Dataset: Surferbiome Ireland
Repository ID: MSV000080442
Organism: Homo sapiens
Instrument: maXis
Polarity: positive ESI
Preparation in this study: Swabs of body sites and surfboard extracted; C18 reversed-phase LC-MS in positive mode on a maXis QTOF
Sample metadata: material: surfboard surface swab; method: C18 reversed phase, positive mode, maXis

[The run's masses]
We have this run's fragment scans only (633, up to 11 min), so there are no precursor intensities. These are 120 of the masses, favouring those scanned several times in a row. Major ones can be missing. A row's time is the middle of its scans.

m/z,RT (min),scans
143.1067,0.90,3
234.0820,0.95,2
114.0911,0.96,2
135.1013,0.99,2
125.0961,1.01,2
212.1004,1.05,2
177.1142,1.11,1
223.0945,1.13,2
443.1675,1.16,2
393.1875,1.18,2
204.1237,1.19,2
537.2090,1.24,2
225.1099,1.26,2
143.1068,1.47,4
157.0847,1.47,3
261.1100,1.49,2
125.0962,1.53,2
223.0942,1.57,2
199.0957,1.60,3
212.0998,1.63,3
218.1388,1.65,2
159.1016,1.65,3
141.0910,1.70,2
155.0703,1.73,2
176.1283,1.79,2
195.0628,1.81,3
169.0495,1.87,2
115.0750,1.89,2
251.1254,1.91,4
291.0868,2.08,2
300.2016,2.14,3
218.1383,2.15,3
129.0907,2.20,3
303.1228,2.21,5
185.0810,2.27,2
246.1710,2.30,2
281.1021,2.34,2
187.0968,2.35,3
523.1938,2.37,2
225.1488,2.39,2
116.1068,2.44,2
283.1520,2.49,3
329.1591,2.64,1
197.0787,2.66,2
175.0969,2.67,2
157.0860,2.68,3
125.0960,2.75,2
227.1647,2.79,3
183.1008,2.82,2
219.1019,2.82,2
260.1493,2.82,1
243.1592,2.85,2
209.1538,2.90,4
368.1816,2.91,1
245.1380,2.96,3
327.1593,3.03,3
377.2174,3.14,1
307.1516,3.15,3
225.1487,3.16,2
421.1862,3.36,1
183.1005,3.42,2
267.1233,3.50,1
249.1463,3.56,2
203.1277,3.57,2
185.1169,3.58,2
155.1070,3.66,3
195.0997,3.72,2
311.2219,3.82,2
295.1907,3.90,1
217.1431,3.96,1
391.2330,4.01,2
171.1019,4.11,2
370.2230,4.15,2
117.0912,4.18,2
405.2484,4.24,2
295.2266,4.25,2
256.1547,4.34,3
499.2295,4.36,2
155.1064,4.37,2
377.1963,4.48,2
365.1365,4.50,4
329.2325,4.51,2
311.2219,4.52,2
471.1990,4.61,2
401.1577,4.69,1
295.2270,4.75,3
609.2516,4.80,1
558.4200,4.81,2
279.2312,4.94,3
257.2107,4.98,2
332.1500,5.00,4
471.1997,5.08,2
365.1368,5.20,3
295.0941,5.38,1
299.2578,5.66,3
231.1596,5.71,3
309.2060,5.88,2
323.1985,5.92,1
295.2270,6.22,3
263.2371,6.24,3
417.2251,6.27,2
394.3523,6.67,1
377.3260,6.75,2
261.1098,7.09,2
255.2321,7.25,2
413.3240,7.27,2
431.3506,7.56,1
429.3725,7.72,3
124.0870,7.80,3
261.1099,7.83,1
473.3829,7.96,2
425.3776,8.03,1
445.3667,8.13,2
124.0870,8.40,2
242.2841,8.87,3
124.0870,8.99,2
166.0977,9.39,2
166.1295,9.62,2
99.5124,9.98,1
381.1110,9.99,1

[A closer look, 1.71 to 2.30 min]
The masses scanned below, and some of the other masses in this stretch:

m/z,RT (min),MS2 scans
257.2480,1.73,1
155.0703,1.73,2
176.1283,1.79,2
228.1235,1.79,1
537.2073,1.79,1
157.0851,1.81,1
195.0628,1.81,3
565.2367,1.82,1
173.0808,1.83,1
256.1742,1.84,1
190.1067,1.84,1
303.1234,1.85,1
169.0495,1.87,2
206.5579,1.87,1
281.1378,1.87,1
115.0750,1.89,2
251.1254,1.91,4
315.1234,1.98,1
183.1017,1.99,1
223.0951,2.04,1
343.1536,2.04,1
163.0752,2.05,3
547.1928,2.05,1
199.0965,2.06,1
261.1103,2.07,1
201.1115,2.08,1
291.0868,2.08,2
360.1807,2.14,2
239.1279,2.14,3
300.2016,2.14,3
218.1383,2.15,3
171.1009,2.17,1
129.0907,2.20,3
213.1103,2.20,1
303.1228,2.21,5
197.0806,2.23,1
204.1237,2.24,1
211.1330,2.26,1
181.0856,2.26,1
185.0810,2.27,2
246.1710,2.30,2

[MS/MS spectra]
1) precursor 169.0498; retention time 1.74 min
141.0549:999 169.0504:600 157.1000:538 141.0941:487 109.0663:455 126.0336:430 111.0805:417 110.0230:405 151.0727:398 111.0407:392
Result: Ion C8H9O4+, likely [M+H]+ of C8H8O4; structure open. Some main peaks are unassigned, so the spectrum may be mixed.

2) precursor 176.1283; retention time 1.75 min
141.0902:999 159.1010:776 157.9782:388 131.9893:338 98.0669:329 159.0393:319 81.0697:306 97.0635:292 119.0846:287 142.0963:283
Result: The ion is C8H18NO3+.

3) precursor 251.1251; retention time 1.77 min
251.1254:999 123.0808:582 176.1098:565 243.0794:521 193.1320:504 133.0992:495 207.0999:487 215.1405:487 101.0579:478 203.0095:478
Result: Ion formula probably C12H20NaO4+. This scan alone may not settle the call. Some main peaks are unassigned, so the spectrum may be mixed.

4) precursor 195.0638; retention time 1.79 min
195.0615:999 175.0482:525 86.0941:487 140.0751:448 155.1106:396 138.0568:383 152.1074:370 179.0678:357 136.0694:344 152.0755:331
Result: Ion formula probably C8H12NaO4+. Another ion of the same compound would help confirm this. Some main peaks are unassigned, so the spectrum may be mixed.

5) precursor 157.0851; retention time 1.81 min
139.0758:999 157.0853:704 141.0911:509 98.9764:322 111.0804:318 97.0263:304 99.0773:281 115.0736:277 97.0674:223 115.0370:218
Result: Ion formula probably C8H13O3+. Another ion of the same compound would help confirm this.

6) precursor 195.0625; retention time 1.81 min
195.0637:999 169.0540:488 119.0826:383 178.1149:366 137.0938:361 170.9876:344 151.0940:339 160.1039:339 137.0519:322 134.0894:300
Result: Ion formula probably C8H12NaO4+. Another ion of the same compound would help confirm this. Some main peaks are unassigned, so the spectrum may be mixed.

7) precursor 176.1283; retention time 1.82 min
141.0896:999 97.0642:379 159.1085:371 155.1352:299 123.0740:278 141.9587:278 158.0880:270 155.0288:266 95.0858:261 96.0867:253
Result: Ion formula probably C8H18NO3+. Some main peaks are unassigned, so the spectrum may be mixed.

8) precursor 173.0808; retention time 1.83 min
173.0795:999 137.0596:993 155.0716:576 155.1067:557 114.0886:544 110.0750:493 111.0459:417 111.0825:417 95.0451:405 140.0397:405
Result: Ion C8H13O4+, likely [M+H]+ of C8H12O4; structure open. Some main peaks are unassigned, so the spectrum may be mixed.

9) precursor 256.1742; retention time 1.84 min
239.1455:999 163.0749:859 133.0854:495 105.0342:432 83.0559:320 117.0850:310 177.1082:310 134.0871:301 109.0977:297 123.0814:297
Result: Small ions: 123.0814 C8H11O+.

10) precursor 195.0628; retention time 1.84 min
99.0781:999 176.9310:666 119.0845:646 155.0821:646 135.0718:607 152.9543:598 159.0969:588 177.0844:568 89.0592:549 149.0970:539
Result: Elutes with scan 8, and together they fit one molecule, C8H12O4, as [M+H]+ there and [M+Na]+ here. So this ion is probably C8H12NaO4+.

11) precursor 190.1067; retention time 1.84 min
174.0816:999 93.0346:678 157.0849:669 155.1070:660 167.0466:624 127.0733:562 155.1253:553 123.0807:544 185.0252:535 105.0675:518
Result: Appears at about the same time as scan 8, and together they fit one molecule, C8H12O4, as [M+H]+ there and [M+NH4]+ here. Without that clue: Unassigned.

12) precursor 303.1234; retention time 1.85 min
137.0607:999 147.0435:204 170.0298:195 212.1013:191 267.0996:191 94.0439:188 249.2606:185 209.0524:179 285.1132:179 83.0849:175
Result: The ion is C17H19O5+. Some main peaks are unassigned, so the spectrum may be mixed.

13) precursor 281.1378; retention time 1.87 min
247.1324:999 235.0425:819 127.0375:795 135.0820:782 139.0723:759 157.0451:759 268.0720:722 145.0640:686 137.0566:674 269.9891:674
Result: No annotation.

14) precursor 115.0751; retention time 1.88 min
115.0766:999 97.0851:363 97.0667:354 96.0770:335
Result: The ion is C6H11O2+. This scan alone may not settle the call.

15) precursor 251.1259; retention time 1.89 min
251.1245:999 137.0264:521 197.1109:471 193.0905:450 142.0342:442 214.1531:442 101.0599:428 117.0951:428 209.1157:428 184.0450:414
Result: Ion formula probably C12H20NaO4+. This scan alone may not settle the call. Some main peaks are unassigned, so the spectrum may be mixed.

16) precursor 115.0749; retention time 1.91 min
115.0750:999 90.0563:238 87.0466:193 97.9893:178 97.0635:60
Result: The ion is C6H11O2+. This scan alone may not settle the call.

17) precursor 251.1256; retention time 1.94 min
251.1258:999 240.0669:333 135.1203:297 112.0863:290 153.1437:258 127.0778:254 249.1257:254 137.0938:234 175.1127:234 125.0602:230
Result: Ion formula probably C12H20NaO4+. This scan alone may not settle the call. Some main peaks are unassigned, so the spectrum may be mixed.

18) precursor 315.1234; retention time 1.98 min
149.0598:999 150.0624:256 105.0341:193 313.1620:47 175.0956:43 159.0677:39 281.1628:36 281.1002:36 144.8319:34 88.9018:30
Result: Ion C18H19O5+, likely [M+H]+ of C18H18O5; structure open. This scan alone may not settle the call.
Fragment ions: 105.0341 C7H5O+; 149.0598 C9H9O2+
Chance of each structure for C18H18O5 [M+H]+: Diethylene glycol dibenzoate, O=C(OCCOCCOC(=O)c1ccccc1)c1ccccc1: 0.24; not listed: 0.76

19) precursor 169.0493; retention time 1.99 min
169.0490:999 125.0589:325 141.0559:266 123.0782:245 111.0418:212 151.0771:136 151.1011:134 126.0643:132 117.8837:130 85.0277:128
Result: Ion formula probably C8H9O4+.

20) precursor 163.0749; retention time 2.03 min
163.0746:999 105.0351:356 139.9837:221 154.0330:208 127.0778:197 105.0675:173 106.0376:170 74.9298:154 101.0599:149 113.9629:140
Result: Ion formula probably C10H11O2+. This scan alone may not settle the call. Some main peaks are unassigned, so the spectrum may be mixed.

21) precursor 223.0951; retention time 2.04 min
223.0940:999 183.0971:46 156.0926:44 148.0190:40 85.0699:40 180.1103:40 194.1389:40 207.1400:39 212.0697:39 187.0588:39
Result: Ion formula probably C10H16NaO4+. This scan alone may not settle the call.

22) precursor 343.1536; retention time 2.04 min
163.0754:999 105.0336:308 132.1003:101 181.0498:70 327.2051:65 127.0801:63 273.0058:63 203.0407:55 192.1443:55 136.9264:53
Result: [M+H]+ of C20H22O5; best candidate, uncertain: Di(propylene glycol) dibenzoate, CC(COCC(C)OC(=O)c1ccccc1)OC(=O)c1ccccc1.
Fragment ions: 105.0336 C7H5O+; 163.0754 C10H11O2+; 181.0498 C9H9O4+
Chance of each structure for C20H22O5 [M+H]+: Di(propylene glycol) dibenzoate, CC(COCC(C)OC(=O)c1ccccc1)OC(=O)c1ccccc1: 0.54; 2-(2-benzoyloxypropoxy)propyl benzoate, CC(COC(=O)c1ccccc1)OCC(C)OC(=O)c1ccccc1: 0.08; 3-(3-benzoyloxypropoxy)propyl benzoate, O=C(OCCCOCCCOC(=O)c1ccccc1)c1ccccc1: 0.06; not listed: 0.32

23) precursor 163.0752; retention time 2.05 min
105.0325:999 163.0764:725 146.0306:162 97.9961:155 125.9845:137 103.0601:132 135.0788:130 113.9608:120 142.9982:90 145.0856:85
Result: Ion C10H11O2+, likely [M+H]+ of C10H10O2; structure open. This scan alone may not settle the call.
Fragment ions: 105.0325 C7H5O+ loss of C3H6O; 163.0764 C10H11O2+ (precursor)
Chance of each structure for C10H10O2 [M+H]+: Benzoylacetone, CC(=O)CC(=O)c1ccccc1: 0.32; tricyclo[5.2.1.02,6]dec-1(9)-ene-3,5-dione, O=C1CC(=O)C2C3CC=C(C3)C12: 0.13; 5-methylidene-4-oxatricyclo[5.2.1.02,6]dec-8-en-3-one, C=C1OC(=O)C2C3C=CC(C3)C12: 0.12; Allyl benzoate, C=CCOC(=O)c1ccccc1: 0.06; not listed: 0.37

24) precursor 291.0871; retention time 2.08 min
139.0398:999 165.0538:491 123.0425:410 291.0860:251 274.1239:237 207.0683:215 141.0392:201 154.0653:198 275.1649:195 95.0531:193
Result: The ion is C15H15O6+. Some main peaks are unassigned, so the spectrum may be mixed.

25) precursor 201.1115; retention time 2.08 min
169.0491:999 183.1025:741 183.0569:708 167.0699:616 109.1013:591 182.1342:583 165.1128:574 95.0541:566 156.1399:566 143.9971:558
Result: The ion is C10H17O4+. This scan alone may not settle the call. Some main peaks are unassigned, so the spectrum may be mixed.

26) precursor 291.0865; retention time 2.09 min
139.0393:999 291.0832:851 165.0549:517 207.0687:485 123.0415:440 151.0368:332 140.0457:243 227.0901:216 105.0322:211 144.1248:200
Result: Small ions: 139.0393 C7H7O3+.

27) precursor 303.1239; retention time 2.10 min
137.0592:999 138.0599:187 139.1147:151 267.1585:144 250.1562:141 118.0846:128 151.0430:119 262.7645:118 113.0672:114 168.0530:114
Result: Ion formula probably C17H19O5+. Some main peaks are unassigned, so the spectrum may be mixed.

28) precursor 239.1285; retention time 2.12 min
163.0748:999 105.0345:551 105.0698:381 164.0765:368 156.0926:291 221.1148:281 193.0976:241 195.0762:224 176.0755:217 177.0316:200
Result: Ion C13H19O4+, likely [M+H]+ of C13H18O4; structure open. Some main peaks are unassigned, so the spectrum may be mixed.

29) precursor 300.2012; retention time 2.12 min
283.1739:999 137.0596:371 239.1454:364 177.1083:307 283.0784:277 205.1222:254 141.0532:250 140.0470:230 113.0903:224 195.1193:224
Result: Ion formula probably C12H30NO7+. This scan alone may not settle the call. Some main peaks are unassigned, so the spectrum may be mixed.

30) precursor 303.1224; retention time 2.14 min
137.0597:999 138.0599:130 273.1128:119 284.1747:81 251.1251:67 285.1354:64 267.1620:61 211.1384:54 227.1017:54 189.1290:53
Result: Ion formula probably C17H19O5+.
Fragment ions: 137.0597 C8H9O2+; 273.1128 C16H17O4+ loss of CH2O

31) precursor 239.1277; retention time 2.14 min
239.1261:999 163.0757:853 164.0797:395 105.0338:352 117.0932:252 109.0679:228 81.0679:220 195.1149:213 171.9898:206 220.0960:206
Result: Ion C13H19O4+, likely [M+H]+ of C13H18O4; structure open. Some main peaks are unassigned, so the spectrum may be mixed.

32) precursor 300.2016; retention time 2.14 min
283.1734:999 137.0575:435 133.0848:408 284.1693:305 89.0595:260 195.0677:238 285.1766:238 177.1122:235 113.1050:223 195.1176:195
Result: Ion formula probably C12H30NO7+. This scan alone may not settle the call. Some main peaks are unassigned, so the spectrum may be mixed.

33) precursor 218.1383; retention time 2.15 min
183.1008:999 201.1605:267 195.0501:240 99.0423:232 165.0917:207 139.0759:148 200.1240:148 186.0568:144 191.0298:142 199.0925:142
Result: The ion is C10H20NO4+. Some main peaks are unassigned, so the spectrum may be mixed.

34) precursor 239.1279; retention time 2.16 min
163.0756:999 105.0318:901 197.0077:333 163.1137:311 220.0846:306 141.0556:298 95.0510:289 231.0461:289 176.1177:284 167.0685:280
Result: Ion C13H19O4+, likely [M+H]+ of C13H18O4; structure open. Some main peaks are unassigned, so the spectrum may be mixed.

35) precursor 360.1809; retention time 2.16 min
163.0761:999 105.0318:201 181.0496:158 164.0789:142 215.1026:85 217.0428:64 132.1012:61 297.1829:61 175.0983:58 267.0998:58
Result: The ion is C20H26NO5+. This scan alone may not settle the call.
Fragment ions: 132.1012 C6H14NO2+; 163.0761 C10H11O2+; 181.0496 C9H9O4+

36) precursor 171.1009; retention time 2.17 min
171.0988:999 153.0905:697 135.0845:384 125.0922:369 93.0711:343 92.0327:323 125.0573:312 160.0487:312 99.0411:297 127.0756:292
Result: Precursor loses H2O to 153.0905. Small ions: 127.0756 C7H11O2+.

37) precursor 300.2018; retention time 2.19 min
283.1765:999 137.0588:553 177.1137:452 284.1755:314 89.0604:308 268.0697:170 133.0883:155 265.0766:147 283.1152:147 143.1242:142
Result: The ion is C12H30NO7+. This scan alone may not settle the call. Some main peaks are unassigned, so the spectrum may be mixed.

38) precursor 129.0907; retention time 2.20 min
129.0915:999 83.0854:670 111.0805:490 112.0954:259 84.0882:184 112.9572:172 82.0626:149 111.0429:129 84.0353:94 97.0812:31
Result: Ion C7H13O2+, likely [M+H]+ of C7H12O2; structure open. This scan alone may not settle the call.
Fragment ions: 83.0854 C6H11+ loss of CH2O2; 111.0805 C7H11O+ loss of H2O; 129.0915 C7H13O2+ (precursor)
Chance of each structure for C7H12O2 [M+H]+: 2-heptenoic acid, CCCCC=CC(=O)O: 0.12; 3-Methyl-2-hexenoic acid, CCCC(C)=CC(=O)O: 0.03; CC1CCC(=O)OC1C: 0.03; not listed: 0.82

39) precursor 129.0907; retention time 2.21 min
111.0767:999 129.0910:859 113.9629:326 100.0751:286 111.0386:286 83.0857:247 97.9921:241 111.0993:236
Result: Ion formula probably C7H13O2+.

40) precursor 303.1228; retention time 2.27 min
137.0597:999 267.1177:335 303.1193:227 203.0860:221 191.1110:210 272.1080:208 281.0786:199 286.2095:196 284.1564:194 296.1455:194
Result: Ion formula probably C17H19O5+. Some main peaks are unassigned, so the spectrum may be mixed.

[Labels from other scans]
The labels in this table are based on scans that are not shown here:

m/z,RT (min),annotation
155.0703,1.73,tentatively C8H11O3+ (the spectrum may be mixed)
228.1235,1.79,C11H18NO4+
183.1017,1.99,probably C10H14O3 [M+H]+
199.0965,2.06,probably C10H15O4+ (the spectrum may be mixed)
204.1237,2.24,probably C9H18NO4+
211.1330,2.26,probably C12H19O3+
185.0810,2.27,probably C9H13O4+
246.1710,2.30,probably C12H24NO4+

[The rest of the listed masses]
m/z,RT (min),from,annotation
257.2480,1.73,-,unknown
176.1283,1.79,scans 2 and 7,probably C8H18NO3+
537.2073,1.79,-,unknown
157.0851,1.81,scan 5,tentatively C8H13O3+
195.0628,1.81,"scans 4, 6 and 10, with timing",probably [M+Na]+ of the molecule that gives 173.0808 (C8H12O4)
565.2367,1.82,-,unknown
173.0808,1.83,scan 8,probably C8H12O4 [M+H]+ (the spectrum may be mixed)
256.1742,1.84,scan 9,unknown
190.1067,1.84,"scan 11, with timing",probably [M+NH4]+ of the molecule that gives 173.0808 (C8H12O4)
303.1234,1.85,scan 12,probably C17H19O5+ (the spectrum may be mixed)
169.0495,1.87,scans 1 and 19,probably C8H8O4 [M+H]+ (the spectrum may be mixed)
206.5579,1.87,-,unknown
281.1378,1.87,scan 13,unknown
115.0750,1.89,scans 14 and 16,probably C6H11O2+
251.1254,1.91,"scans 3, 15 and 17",tentatively C12H20NaO4+ (the spectrum may be mixed)
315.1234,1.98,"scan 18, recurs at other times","probably C18H18O5 [M+H]+ (perhaps background, or a peak's tail)"
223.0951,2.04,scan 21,tentatively C10H16NaO4+
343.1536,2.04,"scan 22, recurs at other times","tentatively Di(propylene glycol) dibenzoate, C20H22O5 [M+H]+, usually a lab contaminant (perhaps background, or a peak's tail)"
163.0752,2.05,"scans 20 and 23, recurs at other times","probably C10H10O2 [M+H]+ (perhaps background, or a peak's tail)"
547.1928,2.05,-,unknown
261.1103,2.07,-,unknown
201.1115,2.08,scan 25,probably C10H17O4+ (the spectrum may be mixed)
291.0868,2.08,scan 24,probably C15H15O6+ (the spectrum may be mixed)
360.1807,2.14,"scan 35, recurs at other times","probably C20H26NO5+ (perhaps background, or a peak's tail)"
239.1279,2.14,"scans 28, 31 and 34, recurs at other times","probably C13H18O4 [M+H]+ (the spectrum may be mixed) (perhaps background, or a peak's tail)"
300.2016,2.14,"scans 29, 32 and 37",tentatively C12H30NO7+ (the spectrum may be mixed)
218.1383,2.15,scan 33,probably C10H20NO4+ (the spectrum may be mixed)
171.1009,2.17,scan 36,unknown
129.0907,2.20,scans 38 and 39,probably C7H12O2 [M+H]+
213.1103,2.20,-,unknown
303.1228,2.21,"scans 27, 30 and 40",tentatively C17H19O5+ (the spectrum may be mixed)
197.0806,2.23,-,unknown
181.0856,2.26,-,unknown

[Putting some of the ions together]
- At 1.83 min, 3 masses probably come from one molecule, C8H12O4: 173.0808 [M+H]+, 195.0628 [M+Na]+ and 190.1067 [M+NH4]+.